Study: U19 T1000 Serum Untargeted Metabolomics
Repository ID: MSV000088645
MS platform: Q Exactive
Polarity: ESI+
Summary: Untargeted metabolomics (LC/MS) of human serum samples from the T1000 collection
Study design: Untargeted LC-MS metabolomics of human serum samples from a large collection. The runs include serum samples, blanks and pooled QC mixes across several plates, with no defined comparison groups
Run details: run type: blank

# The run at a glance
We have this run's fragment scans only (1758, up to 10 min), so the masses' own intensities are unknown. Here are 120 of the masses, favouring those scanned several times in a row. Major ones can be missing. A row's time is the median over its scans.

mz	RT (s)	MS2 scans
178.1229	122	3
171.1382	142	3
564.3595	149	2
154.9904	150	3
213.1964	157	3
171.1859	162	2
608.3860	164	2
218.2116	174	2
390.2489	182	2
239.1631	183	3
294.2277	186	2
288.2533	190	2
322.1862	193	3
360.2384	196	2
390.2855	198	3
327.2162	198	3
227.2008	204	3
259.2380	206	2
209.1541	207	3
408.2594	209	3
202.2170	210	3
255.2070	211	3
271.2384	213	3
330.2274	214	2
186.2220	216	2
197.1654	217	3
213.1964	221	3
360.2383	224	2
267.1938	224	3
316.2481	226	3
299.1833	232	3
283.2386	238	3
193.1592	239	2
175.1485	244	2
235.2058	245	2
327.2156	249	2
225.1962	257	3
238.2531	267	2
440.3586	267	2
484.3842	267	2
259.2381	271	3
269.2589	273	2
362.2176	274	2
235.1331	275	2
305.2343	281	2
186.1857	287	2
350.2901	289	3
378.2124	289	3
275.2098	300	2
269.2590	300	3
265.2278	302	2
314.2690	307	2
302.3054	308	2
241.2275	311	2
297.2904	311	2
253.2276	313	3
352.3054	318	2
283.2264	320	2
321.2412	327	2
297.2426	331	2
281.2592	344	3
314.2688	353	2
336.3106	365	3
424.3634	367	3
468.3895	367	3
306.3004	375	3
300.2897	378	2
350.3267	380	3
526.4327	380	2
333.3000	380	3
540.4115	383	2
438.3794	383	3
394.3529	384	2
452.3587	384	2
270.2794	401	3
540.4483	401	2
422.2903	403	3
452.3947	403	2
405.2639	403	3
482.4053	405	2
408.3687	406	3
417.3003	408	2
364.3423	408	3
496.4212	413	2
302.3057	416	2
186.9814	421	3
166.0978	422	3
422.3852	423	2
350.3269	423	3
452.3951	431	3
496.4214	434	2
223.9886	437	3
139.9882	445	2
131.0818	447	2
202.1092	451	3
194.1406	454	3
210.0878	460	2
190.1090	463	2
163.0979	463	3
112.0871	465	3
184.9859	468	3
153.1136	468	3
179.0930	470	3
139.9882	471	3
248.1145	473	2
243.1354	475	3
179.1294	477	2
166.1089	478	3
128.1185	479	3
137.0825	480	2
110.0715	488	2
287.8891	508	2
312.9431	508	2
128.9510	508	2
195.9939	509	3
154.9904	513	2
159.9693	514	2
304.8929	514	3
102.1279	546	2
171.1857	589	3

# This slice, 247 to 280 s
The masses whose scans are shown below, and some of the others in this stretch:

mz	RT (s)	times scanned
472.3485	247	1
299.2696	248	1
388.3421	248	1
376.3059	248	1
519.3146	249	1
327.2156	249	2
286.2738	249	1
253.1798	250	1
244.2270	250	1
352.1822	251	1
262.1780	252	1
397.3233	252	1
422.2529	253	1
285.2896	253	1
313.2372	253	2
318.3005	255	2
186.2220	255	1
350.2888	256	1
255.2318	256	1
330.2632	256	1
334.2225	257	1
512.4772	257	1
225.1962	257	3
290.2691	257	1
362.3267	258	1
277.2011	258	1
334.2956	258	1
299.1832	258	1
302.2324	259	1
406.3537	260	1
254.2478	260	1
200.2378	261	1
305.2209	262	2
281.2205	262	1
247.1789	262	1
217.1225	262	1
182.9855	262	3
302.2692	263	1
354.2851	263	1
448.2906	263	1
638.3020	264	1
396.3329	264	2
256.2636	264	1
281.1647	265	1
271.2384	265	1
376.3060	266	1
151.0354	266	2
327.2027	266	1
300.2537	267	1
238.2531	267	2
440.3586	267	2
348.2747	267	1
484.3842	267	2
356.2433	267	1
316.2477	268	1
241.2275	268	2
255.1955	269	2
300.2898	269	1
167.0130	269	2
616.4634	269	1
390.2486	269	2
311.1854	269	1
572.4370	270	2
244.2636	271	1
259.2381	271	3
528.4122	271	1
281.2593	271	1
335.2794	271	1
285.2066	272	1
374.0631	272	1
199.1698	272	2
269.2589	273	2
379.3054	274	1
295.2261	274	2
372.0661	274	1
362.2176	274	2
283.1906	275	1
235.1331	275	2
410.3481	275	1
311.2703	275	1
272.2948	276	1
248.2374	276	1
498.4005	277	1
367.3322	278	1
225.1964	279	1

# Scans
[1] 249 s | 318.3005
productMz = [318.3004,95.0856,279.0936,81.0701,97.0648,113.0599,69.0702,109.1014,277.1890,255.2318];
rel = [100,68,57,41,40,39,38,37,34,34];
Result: Best ion formula, uncertain: C18H40NO3+.
Peak formulas, by exact mass:
m/z 318.3004 precursor
m/z 255.2318 C16H31O2+
m/z 113.0599 C6H9O2+
m/z 109.1014 C8H13+
m/z 97.0648 C6H9O+
m/z 95.0856 C7H11+
m/z 81.0701 C6H9+
m/z 69.0702 C5H9+

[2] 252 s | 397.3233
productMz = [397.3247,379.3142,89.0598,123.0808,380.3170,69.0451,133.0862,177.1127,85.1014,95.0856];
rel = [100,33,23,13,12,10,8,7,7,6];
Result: Losses from the precursor: H2O to 379.3142. By mass alone: 95.0856 C7H11+, 89.0598 C4H9O2+, 85.1014 C6H13+, 69.0451 C3H5N2+.

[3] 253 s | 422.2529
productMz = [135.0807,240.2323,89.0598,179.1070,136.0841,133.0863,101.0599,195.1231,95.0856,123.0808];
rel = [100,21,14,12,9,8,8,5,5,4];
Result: Best ion formula, uncertain: C23H36NO6+.
Peak formulas, by exact mass:
m/z 240.2323 C15H30NO+
m/z 195.1231 C8H19O5+
m/z 179.1070 C11H15O2+
m/z 135.0807 C9H11O+
m/z 101.0599 C5H9O2+
m/z 95.0856 C7H11+

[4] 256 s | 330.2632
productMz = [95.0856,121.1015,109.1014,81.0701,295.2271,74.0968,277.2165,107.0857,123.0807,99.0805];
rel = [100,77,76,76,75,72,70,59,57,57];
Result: Best ion formula, uncertain: C18H36NO4+. A better scan would help confirm this.
Peak formulas, by exact mass:
m/z 295.2271 C18H31O3+ loss of H2O + NH3
m/z 277.2165 C18H29O2+ loss of 2 H2O + NH3
m/z 123.0807 C8H11O+
m/z 109.1014 C8H13+
m/z 107.0857 C8H11+
m/z 99.0805 C6H11O+
m/z 95.0856 C7H11+
m/z 81.0701 C6H9+

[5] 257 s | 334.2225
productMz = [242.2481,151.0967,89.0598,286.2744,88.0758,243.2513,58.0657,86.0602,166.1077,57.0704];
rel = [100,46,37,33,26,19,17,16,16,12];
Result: The ion is C16H32NO6+. A better scan would help confirm this.
Peak formulas, by exact mass:
m/z 166.1077 C6H16NO4+
m/z 151.0967 C6H15O4+
m/z 89.0598 C4H9O2+
m/z 57.0704 C4H9+

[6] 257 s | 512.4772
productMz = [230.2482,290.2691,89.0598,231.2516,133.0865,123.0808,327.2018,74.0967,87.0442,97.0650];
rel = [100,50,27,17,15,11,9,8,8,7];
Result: By mass alone: 133.0865 C6H13O3+, 89.0598 C4H9O2+, 87.0442 C4H7O2+, 74.0967 C4H12N+.

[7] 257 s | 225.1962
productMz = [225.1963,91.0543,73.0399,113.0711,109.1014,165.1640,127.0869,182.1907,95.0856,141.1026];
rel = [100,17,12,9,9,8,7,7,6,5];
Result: Ion C13H25N2O+, likely [M+H]+ of C13H24N2O; structure open. A better scan would help confirm this.
Peak formulas, by exact mass:
m/z 225.1963 precursor
m/z 182.1907 C12H24N+ loss of HNCO
m/z 165.1640 C12H21+ loss of CH4N2O
m/z 141.1026 C7H13N2O+ loss of C6H12
m/z 127.0869 C6H11N2O+ loss of C7H14
m/z 113.0711 C5H9N2O+
m/z 109.1014 C8H13+
m/z 95.0856 C7H11+
m/z 91.0543 C7H7+
m/z 73.0399 C2H5N2O+

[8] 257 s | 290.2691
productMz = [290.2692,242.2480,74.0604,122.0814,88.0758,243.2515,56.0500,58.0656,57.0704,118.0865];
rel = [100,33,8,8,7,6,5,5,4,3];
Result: Ion C16H36NO3+, likely [M+H]+ of C16H35NO3; structure open.
Possible structures for C16H35NO3 [M+H]+ (probability):
N,N-bis(2-hydroxyethyl)dodecan-1-amine oxide, CCCCCCCCCCCC[N+]([O-])(CCO)CCO 0.49
other 0.51
Peak formulas, by exact mass:
m/z 290.2692 precursor
m/z 242.2480 C15H32NO+ loss of CH4O2
m/z 122.0814 C4H12NO3+
m/z 118.0865 C5H12NO2+
m/z 88.0758 C4H10NO+
m/z 74.0604 C3H8NO+
m/z 58.0656 C3H8N+
m/z 57.0704 C4H9+
m/z 56.0500 C3H6N+

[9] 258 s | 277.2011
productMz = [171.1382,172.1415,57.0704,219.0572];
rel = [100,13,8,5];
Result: [M+H]+ of C14H28O5; best candidate, uncertain: 2-[2-(2-hydroxyethoxy)ethoxy]ethyl octanoate, CCCCCCCC(=O)OCCOCCOCCO.
Possible structures for C14H28O5 [M+H]+ (probability):
2-[2-(2-hydroxyethoxy)ethoxy]ethyl octanoate, CCCCCCCC(=O)OCCOCCOCCO 0.63
other 0.37
Peak formulas, by exact mass:
m/z 171.1382 C10H19O2+
m/z 57.0704 C4H9+

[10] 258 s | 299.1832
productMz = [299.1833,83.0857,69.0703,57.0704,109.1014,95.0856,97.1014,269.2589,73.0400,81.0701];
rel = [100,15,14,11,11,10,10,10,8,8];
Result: Appears at about the same time as scan 9, and the two masses fit one molecule, C14H28O5, as [M+H]+ there and [M+Na]+ here. So this ion is probably C14H28NaO5+.
Peak formulas, by exact mass:
m/z 299.1833 precursor
m/z 109.1014 C8H13+
m/z 97.1014 C7H13+
m/z 95.0856 C7H11+
m/z 83.0857 C6H11+
m/z 81.0701 C6H9+
m/z 69.0703 C5H9+
m/z 57.0704 C4H9+

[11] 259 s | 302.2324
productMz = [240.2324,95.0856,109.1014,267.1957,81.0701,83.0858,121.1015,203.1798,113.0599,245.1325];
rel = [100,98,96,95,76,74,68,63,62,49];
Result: The ion is C16H32NO4+.
Peak formulas, by exact mass:
m/z 267.1957 C16H27O3+ loss of H2O + NH3
m/z 240.2324 C15H30NO+ loss of CH2O3
m/z 203.1798 C15H23+
m/z 113.0599 C6H9O2+
m/z 109.1014 C8H13+
m/z 95.0856 C7H11+
m/z 83.0858 C6H11+
m/z 81.0701 C6H9+

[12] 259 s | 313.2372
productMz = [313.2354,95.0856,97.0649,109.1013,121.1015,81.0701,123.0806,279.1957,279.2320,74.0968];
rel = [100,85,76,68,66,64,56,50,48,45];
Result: By mass alone: 109.1013 C8H13+, 95.0856 C7H11+, 81.0701 C6H9+, 74.0968 C4H12N+.

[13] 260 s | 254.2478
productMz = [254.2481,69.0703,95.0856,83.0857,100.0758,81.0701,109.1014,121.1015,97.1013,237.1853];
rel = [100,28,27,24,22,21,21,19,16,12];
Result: The ion is C16H32NO+.
Peak formulas, by exact mass:
m/z 254.2481 precursor
m/z 109.1014 C8H13+
m/z 100.0758 C5H10NO+
m/z 97.1013 C7H13+
m/z 95.0856 C7H11+
m/z 83.0857 C6H11+
m/z 81.0701 C6H9+
m/z 69.0703 C5H9+

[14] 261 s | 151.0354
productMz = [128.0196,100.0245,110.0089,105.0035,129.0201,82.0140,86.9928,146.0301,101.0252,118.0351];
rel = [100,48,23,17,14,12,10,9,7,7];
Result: Reads as magnesium adduct ion (MgC5H7N2O2+).

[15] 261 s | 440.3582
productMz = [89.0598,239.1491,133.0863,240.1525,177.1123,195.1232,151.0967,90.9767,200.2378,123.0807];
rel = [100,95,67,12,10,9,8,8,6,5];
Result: Ion C22H50NO7+, likely [M+NH4]+ of C22H46O7; structure open.
Possible structures for C22H46O7 [M+NH4]+ (probability):
OCCCCCCCCCCCCOCCOCCOCCOCCOCCO 0.21
CCCCCCCCCCC(O)COCCOCCOCCOCCOCCO 0.05
other 0.74
Peak formulas, by exact mass:
m/z 239.1491 C10H23O6+
m/z 200.2378 C13H30N+
m/z 195.1232 C8H19O5+
m/z 177.1123 C8H17O4+
m/z 151.0967 C6H15O4+
m/z 133.0863 C6H13O3+
m/z 123.0807 C8H11O+
m/z 89.0598 C4H9O2+

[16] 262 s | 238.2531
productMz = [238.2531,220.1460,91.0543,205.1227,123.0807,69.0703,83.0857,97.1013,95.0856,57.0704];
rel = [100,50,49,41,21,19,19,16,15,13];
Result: The ion is C16H32N+. Another ion of the same compound would help confirm this.

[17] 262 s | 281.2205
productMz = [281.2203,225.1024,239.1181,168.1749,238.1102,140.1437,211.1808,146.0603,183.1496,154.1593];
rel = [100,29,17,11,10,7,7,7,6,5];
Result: Ion C14H30N2NaO2+, likely [M+Na]+ of C14H30N2O2; structure open. Another ion of the same compound would help confirm this.
Peak formulas, by exact mass:
m/z 281.2203 precursor
m/z 211.1808 C12H23N2O+
m/z 183.1496 C10H19N2O+
m/z 168.1749 C11H22N+
m/z 154.1593 C10H20N+
m/z 140.1437 C9H18N+

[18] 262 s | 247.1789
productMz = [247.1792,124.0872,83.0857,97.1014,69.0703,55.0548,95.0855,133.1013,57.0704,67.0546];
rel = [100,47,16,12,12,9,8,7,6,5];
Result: Comes out with scan 7, and together they fit one molecule, C13H24N2O, as [M+H]+ there and [M+Na]+ here. Without that clue: By mass alone: 133.1013 C10H13+, 97.1014 C7H13+, 95.0855 C7H11+, 83.0857 C6H11+, 69.0703 C5H9+, 67.0546 C5H7+, 57.0704 C4H9+, 55.0548 C4H7+.

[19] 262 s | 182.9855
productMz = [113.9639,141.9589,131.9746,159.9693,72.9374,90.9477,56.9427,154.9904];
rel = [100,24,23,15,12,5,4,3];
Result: Likely inorganic or metal-containing ion.

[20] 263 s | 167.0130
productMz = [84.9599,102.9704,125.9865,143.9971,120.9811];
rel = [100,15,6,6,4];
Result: Reads as calcium adduct ion (CaC5H7N2O2+).

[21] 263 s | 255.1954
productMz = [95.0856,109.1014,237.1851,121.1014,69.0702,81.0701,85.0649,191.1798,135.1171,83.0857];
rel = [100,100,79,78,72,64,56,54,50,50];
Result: Ion C15H27O3+, likely [M+H]+ of C15H26O3; structure open.
Peak formulas, by exact mass:
m/z 237.1851 C15H25O2+ loss of H2O
m/z 191.1798 C14H23+ loss of CH2O2 + H2O
m/z 135.1171 C10H15+
m/z 109.1014 C8H13+
m/z 95.0856 C7H11+
m/z 85.0649 C5H9O+
m/z 83.0857 C6H11+
m/z 81.0701 C6H9+
m/z 69.0702 C5H9+

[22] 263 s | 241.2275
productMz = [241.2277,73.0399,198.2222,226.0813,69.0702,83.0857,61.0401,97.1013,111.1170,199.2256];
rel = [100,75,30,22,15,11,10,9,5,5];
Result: Ion C14H29N2O+, likely [M+H]+ of C14H28N2O; structure open.
Possible structures for C14H28N2O [M+H]+ (probability):
5,5-dipentyl-1,3-diazinan-2-one, CCCCCC1(CCCCC)CNC(=O)NC1 0.08
4-undecylimidazolidin-2-one, CCCCCCCCCCCC1CNC(=O)N1 0.08
other 0.84
Peak formulas, by exact mass:
m/z 241.2277 precursor
m/z 198.2222 C13H28N+ loss of HNCO
m/z 111.1170 C8H15+
m/z 97.1013 C7H13+
m/z 83.0857 C6H11+
m/z 73.0399 C2H5N2O+
m/z 69.0702 C5H9+

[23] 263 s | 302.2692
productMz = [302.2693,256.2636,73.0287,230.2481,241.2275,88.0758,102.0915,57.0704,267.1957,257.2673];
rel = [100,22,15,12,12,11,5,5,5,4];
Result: Ion C17H36NO3+, likely [M+H]+ of C17H35NO3; structure open.
Peak formulas, by exact mass:
m/z 302.2693 precursor
m/z 256.2636 C16H34NO+ loss of CH2O2
m/z 230.2481 C14H32NO+ loss of C3H4O2
m/z 102.0915 C5H12NO+
m/z 88.0758 C4H10NO+
m/z 73.0287 C3H5O2+
m/z 57.0704 C4H9+

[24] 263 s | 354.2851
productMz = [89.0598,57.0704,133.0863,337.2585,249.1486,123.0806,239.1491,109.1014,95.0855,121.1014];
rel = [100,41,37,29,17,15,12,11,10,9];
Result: Ion C17H40NO6+, likely [M+NH4]+ of C17H36O6; structure open.
Possible structures for C17H36O6 [M+NH4]+ (probability):
2-[2-[2-[2-(2-heptoxyethoxy)ethoxy]ethoxy]ethoxy]ethanol, CCCCCCCOCCOCCOCCOCCOCCO 0.17
CCC(C)CCCOCCOCCOCCOCCOCCO 0.06
CC(C)CCCCOCCOCCOCCOCCOCCO 0.05
other 0.72
Peak formulas, by exact mass:
m/z 337.2585 C17H37O6+ loss of NH3
m/z 239.1491 C10H23O6+
m/z 133.0863 C6H13O3+
m/z 123.0806 C8H11O+
m/z 109.1014 C8H13+
m/z 95.0855 C7H11+
m/z 89.0598 C4H9O2+
m/z 57.0704 C4H9+

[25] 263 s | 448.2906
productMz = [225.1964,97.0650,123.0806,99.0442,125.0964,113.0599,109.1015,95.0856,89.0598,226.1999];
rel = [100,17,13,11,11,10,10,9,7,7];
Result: The ion is C22H42NO8+. Some main peaks are unassigned, so the spectrum may be mixed.

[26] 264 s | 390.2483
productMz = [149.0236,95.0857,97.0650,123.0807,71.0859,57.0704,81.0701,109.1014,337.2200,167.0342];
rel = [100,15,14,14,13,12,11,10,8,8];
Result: Best ion formula, uncertain: C19H36NO7+. The call may need more than this one scan.
Peak formulas, by exact mass:
m/z 167.0342 C8H7O4+
m/z 149.0236 C8H5O3+
m/z 123.0807 C8H11O+
m/z 109.1014 C8H13+
m/z 97.0650 C6H9O+
m/z 95.0857 C7H11+
m/z 81.0701 C6H9+
m/z 71.0859 C5H11+
m/z 57.0704 C4H9+

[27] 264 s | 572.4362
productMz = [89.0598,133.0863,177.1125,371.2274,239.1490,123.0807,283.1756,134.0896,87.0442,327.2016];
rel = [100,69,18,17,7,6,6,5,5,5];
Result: Ion C28H62NO10+, likely [M+NH4]+ of C28H58O10; structure open.
Possible structures for C28H58O10 [M+NH4]+ (probability):
CCCCCCCCCCC(O)COCCOCCOCCOCCOCCOCCOCCOCCO 0.19
OCCCCCCCCCCCCOCCOCCOCCOCCOCCOCCOCCOCCO (in silico) 0.11
other 0.70
Peak formulas, by exact mass:
m/z 371.2274 C16H35O9+
m/z 327.2016 C14H31O8+
m/z 283.1756 C12H27O7+
m/z 239.1490 C10H23O6+
m/z 177.1125 C8H17O4+
m/z 133.0863 C6H13O3+
m/z 123.0807 C8H11O+
m/z 89.0598 C4H9O2+
m/z 87.0442 C4H7O2+

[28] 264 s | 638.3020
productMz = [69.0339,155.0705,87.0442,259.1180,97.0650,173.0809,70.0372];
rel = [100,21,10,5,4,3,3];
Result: Likely CC(O)CC(=O)OC(C)CC(=O)OC(C)CC(=O)OC(C)CC(=O)OC(C)CC(=O)OC(C)CC(=O)OC(C)CC(=O)O (C28H44O15, [M+NH4]+).
Possible structures for C28H44O15 [M+NH4]+ (probability):
CC(O)CC(=O)OC(C)CC(=O)OC(C)CC(=O)OC(C)CC(=O)OC(C)CC(=O)OC(C)CC(=O)OC(C)CC(=O)O 0.76
other 0.24
Peak formulas, by exact mass:
m/z 259.1180 C12H19O6+
m/z 155.0705 C8H11O3+
m/z 97.0650 C6H9O+
m/z 87.0442 C4H7O2+
m/z 69.0339 C4H5O+

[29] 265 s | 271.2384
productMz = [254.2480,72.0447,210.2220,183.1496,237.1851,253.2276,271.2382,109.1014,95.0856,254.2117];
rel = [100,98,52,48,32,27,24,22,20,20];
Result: Ion C15H31N2O2+, likely [M+H]+ of C15H30N2O2; structure open.
Peak formulas, by exact mass:
m/z 271.2382 precursor
m/z 254.2117 C15H28NO2+ loss of NH3
m/z 253.2276 C15H29N2O+ loss of H2O
m/z 210.2220 C14H28N+ loss of CH3NO2
m/z 183.1496 C10H19N2O+ loss of C5H12O
m/z 109.1014 C8H13+
m/z 95.0856 C7H11+
m/z 72.0447 C3H6NO+

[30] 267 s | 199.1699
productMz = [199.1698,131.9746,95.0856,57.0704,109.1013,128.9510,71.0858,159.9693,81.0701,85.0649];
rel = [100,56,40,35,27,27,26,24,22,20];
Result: The ion is C12H23O2+.
Peak formulas, by exact mass:
m/z 199.1698 precursor
m/z 109.1013 C8H13+ loss of C4H10O2
m/z 95.0856 C7H11+
m/z 85.0649 C5H9O+
m/z 81.0701 C6H9+
m/z 71.0858 C5H11+
m/z 57.0704 C4H9+

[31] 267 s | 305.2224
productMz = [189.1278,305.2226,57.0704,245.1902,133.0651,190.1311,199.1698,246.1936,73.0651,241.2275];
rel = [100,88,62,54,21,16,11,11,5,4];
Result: Ion C18H29N2O2+, likely [M+H]+ of C18H28N2O2; structure open.
Peak formulas, by exact mass:
m/z 305.2226 precursor
m/z 245.1902 C17H25O+ loss of CH4N2O
m/z 199.1698 C12H23O2+
m/z 189.1278 C13H17O+
m/z 133.0651 C9H9O+
m/z 73.0651 C4H9O+
m/z 57.0704 C4H9+

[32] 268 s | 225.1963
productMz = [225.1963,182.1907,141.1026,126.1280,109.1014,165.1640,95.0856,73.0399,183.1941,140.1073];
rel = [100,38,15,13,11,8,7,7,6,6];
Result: Ion C13H25N2O+, likely [M+H]+ of C13H24N2O; structure open. A better scan would help confirm this.
Peak formulas, by exact mass:
m/z 225.1963 precursor
m/z 182.1907 C12H24N+ loss of HNCO
m/z 165.1640 C12H21+ loss of CH4N2O
m/z 141.1026 C7H13N2O+ loss of C6H12
m/z 140.1073 C8H14NO+ loss of C5H11N
m/z 126.1280 C8H16N+ loss of C5H9NO
m/z 109.1014 C8H13+
m/z 95.0856 C7H11+
m/z 73.0399 C2H5N2O+

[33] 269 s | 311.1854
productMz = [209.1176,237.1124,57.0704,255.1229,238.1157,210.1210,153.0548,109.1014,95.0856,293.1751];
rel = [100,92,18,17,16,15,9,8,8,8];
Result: Ion C17H27O5+, likely [M+H]+ of C17H26O5; structure open.
Peak formulas, by exact mass:
m/z 293.1751 C17H25O4+ loss of H2O
m/z 255.1229 C13H19O5+ loss of C4H8
m/z 237.1124 C13H17O4+ loss of C4H10O
m/z 209.1176 C12H17O3+
m/z 153.0548 C8H9O3+
m/z 109.1014 C8H13+
m/z 95.0856 C7H11+
m/z 57.0704 C4H9+

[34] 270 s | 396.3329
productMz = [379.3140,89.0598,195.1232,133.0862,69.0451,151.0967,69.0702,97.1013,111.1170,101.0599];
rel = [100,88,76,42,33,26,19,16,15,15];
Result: Ion C20H46NO6+, likely [M+NH4]+ of C20H42O6; structure open.
Possible structures for C20H42O6 [M+NH4]+ (probability):
OCCCCCCCCCCCCOCCOCCOCCOCCO 0.11
CCCCCCCCCCCC(O)OCCOCCOCCOCCO (in silico) 0.03
other 0.86
Peak formulas, by exact mass:
m/z 195.1232 C8H19O5+
m/z 151.0967 C6H15O4+
m/z 133.0862 C6H13O3+
m/z 111.1170 C8H15+
m/z 101.0599 C5H9O2+
m/z 97.1013 C7H13+
m/z 89.0598 C4H9O2+
m/z 69.0702 C5H9+

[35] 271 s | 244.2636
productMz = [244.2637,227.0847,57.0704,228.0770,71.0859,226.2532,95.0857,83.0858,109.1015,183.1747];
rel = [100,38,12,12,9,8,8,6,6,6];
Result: Best ion formula, uncertain: C15H34NO+.
Peak formulas, by exact mass:
m/z 244.2637 precursor
m/z 226.2532 C15H32N+ loss of H2O
m/z 109.1015 C8H13+
m/z 95.0857 C7H11+
m/z 83.0858 C6H11+
m/z 71.0859 C5H11+
m/z 57.0704 C4H9+

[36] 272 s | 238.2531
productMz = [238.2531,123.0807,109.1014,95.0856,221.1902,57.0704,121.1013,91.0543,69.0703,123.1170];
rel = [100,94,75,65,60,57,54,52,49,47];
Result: Best ion formula, uncertain: C16H32N+. The call may need more than this one scan.

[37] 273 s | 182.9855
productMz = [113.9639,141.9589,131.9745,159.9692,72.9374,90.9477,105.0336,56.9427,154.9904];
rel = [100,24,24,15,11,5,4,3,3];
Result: Likely inorganic or metal-containing ion.

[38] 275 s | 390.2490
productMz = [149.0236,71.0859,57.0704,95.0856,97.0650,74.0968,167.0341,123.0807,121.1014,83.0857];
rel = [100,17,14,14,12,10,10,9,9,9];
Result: Best ion formula, uncertain: C19H36NO7+.
Peak formulas, by exact mass:
m/z 167.0341 C8H7O4+
m/z 149.0236 C8H5O3+
m/z 123.0807 C8H11O+
m/z 97.0650 C6H9O+
m/z 95.0856 C7H11+
m/z 83.0857 C6H11+
m/z 74.0968 C4H12N+
m/z 71.0859 C5H11+
m/z 57.0704 C4H9+

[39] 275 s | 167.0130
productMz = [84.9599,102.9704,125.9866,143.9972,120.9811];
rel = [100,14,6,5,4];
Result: Likely inorganic or metal-containing ion.

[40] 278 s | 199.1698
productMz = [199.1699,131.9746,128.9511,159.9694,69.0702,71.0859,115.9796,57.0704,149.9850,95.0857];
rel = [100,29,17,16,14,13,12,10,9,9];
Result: The ion is C12H23O2+. Possibly formed in the source.

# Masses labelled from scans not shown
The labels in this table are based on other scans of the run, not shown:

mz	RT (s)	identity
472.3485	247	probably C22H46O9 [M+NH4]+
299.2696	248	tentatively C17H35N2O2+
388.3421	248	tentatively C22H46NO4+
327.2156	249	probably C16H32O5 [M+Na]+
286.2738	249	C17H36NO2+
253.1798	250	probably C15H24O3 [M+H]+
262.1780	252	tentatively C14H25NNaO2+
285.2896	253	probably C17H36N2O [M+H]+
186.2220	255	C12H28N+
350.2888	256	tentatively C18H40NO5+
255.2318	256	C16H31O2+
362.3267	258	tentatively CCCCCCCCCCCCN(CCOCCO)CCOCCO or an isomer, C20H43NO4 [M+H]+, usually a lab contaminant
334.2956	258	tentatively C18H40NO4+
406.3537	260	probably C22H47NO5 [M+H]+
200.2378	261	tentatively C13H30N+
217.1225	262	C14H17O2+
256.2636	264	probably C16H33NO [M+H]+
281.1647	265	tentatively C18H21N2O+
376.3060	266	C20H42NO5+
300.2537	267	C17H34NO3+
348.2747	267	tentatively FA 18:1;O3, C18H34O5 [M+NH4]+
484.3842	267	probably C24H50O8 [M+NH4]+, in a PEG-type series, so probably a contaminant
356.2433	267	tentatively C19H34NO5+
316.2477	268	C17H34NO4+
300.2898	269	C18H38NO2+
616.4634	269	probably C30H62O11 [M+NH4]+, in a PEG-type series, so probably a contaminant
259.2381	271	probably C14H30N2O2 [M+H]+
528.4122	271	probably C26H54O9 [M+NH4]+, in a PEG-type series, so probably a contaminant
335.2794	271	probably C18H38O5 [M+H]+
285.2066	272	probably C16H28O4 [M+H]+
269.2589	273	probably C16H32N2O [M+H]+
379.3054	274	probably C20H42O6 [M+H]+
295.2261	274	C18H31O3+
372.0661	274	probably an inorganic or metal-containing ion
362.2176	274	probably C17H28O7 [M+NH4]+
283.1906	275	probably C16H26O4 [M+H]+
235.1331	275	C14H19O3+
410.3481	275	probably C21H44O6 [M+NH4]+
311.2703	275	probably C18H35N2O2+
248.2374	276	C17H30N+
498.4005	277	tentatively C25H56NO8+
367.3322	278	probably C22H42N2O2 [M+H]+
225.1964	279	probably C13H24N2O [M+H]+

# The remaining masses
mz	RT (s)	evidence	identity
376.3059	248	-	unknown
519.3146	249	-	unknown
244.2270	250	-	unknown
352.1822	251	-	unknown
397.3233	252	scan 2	unknown
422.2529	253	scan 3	tentatively C23H36NO6+
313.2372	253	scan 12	unknown
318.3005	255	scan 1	tentatively C18H40NO3+
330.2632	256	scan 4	tentatively C18H36NO4+
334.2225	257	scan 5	probably C16H32NO6+
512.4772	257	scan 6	unknown
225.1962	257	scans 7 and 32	probably C13H24N2O [M+H]+
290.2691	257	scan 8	probably C16H35NO3 [M+H]+
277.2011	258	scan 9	tentatively 2-[2-(2-hydroxyethoxy)ethoxy]ethyl octanoate, C14H28O5 [M+H]+, usually a lab contaminant
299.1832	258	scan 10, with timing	probably [M+Na]+ of the molecule that gives 277.2011 (tentatively 2-[2-(2-hydroxyethoxy)ethoxy]ethyl octanoate), usually a lab contaminant
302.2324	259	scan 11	C16H32NO4+
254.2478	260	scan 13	C16H32NO+
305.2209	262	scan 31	probably C18H28N2O2 [M+H]+
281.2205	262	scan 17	probably C14H30N2O2 [M+Na]+
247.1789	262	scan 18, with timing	probably [M+Na]+ of the molecule that gives 225.1962 (C13H24N2O)
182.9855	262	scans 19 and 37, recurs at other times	probably an inorganic or metal-containing ion (perhaps background, or a peak's tail)
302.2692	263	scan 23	probably C17H35NO3 [M+H]+
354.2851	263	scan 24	probably C17H36O6 [M+NH4]+
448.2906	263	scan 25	probably C22H42NO8+ (the spectrum may be mixed)
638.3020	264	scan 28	likely CC(O)CC(=O)OC(C)CC(=O)OC(C)CC(=O)OC(C)CC(=O)OC(C)CC(=O)OC(C)CC(=O)OC(C)CC(=O)O, C28H44O15 [M+NH4]+, usually a lab contaminant
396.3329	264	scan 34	probably C20H42O6 [M+NH4]+, in a PEG-type series, so probably a contaminant
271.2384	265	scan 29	probably C15H30N2O2 [M+H]+
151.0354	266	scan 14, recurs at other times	probably a magnesium adduct ion (perhaps background, or a peak's tail)
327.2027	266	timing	probably [M+Na]+ of the molecule that gives 305.2209 (C18H28N2O2)
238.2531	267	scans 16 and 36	probably C16H32N+
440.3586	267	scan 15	probably C22H46O7 [M+NH4]+, in a PEG-type series, so probably a contaminant
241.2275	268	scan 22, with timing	probably [M+H-H2O]+ of the molecule that gives 259.2381 (C14H30N2O2)
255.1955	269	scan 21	probably C15H26O3 [M+H]+
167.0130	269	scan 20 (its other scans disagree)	probably a calcium adduct ion
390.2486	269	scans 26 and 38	tentatively C19H36NO7+
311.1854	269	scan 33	probably C17H26O5 [M+H]+
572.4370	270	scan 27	probably C28H58O10 [M+NH4]+, in a PEG-type series, so probably a contaminant
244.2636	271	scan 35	tentatively C15H34NO+
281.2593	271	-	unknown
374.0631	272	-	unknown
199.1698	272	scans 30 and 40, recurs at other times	C12H23O2+ (perhaps background, or a peak's tail)
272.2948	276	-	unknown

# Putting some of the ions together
- At 257 s, 2 masses probably come from one molecule, C13H24N2O: 225.1962 [M+H]+ and 247.1789 [M+Na]+.
- At 258 s, 2 masses probably come from one molecule, tentatively 2-[2-(2-hydroxyethoxy)ethoxy]ethyl octanoate (C14H28O5), usually a lab contaminant: 277.2011 [M+H]+ and 299.1832 [M+Na]+.
- At 262 s, 2 masses probably come from one molecule, C18H28N2O2: 305.2209 [M+H]+ and 327.2027 [M+Na]+.
- At 271 s, 2 masses probably come from one molecule, C14H30N2O2: 259.2381 [M+H]+ and 241.2275 [M+H-H2O]+.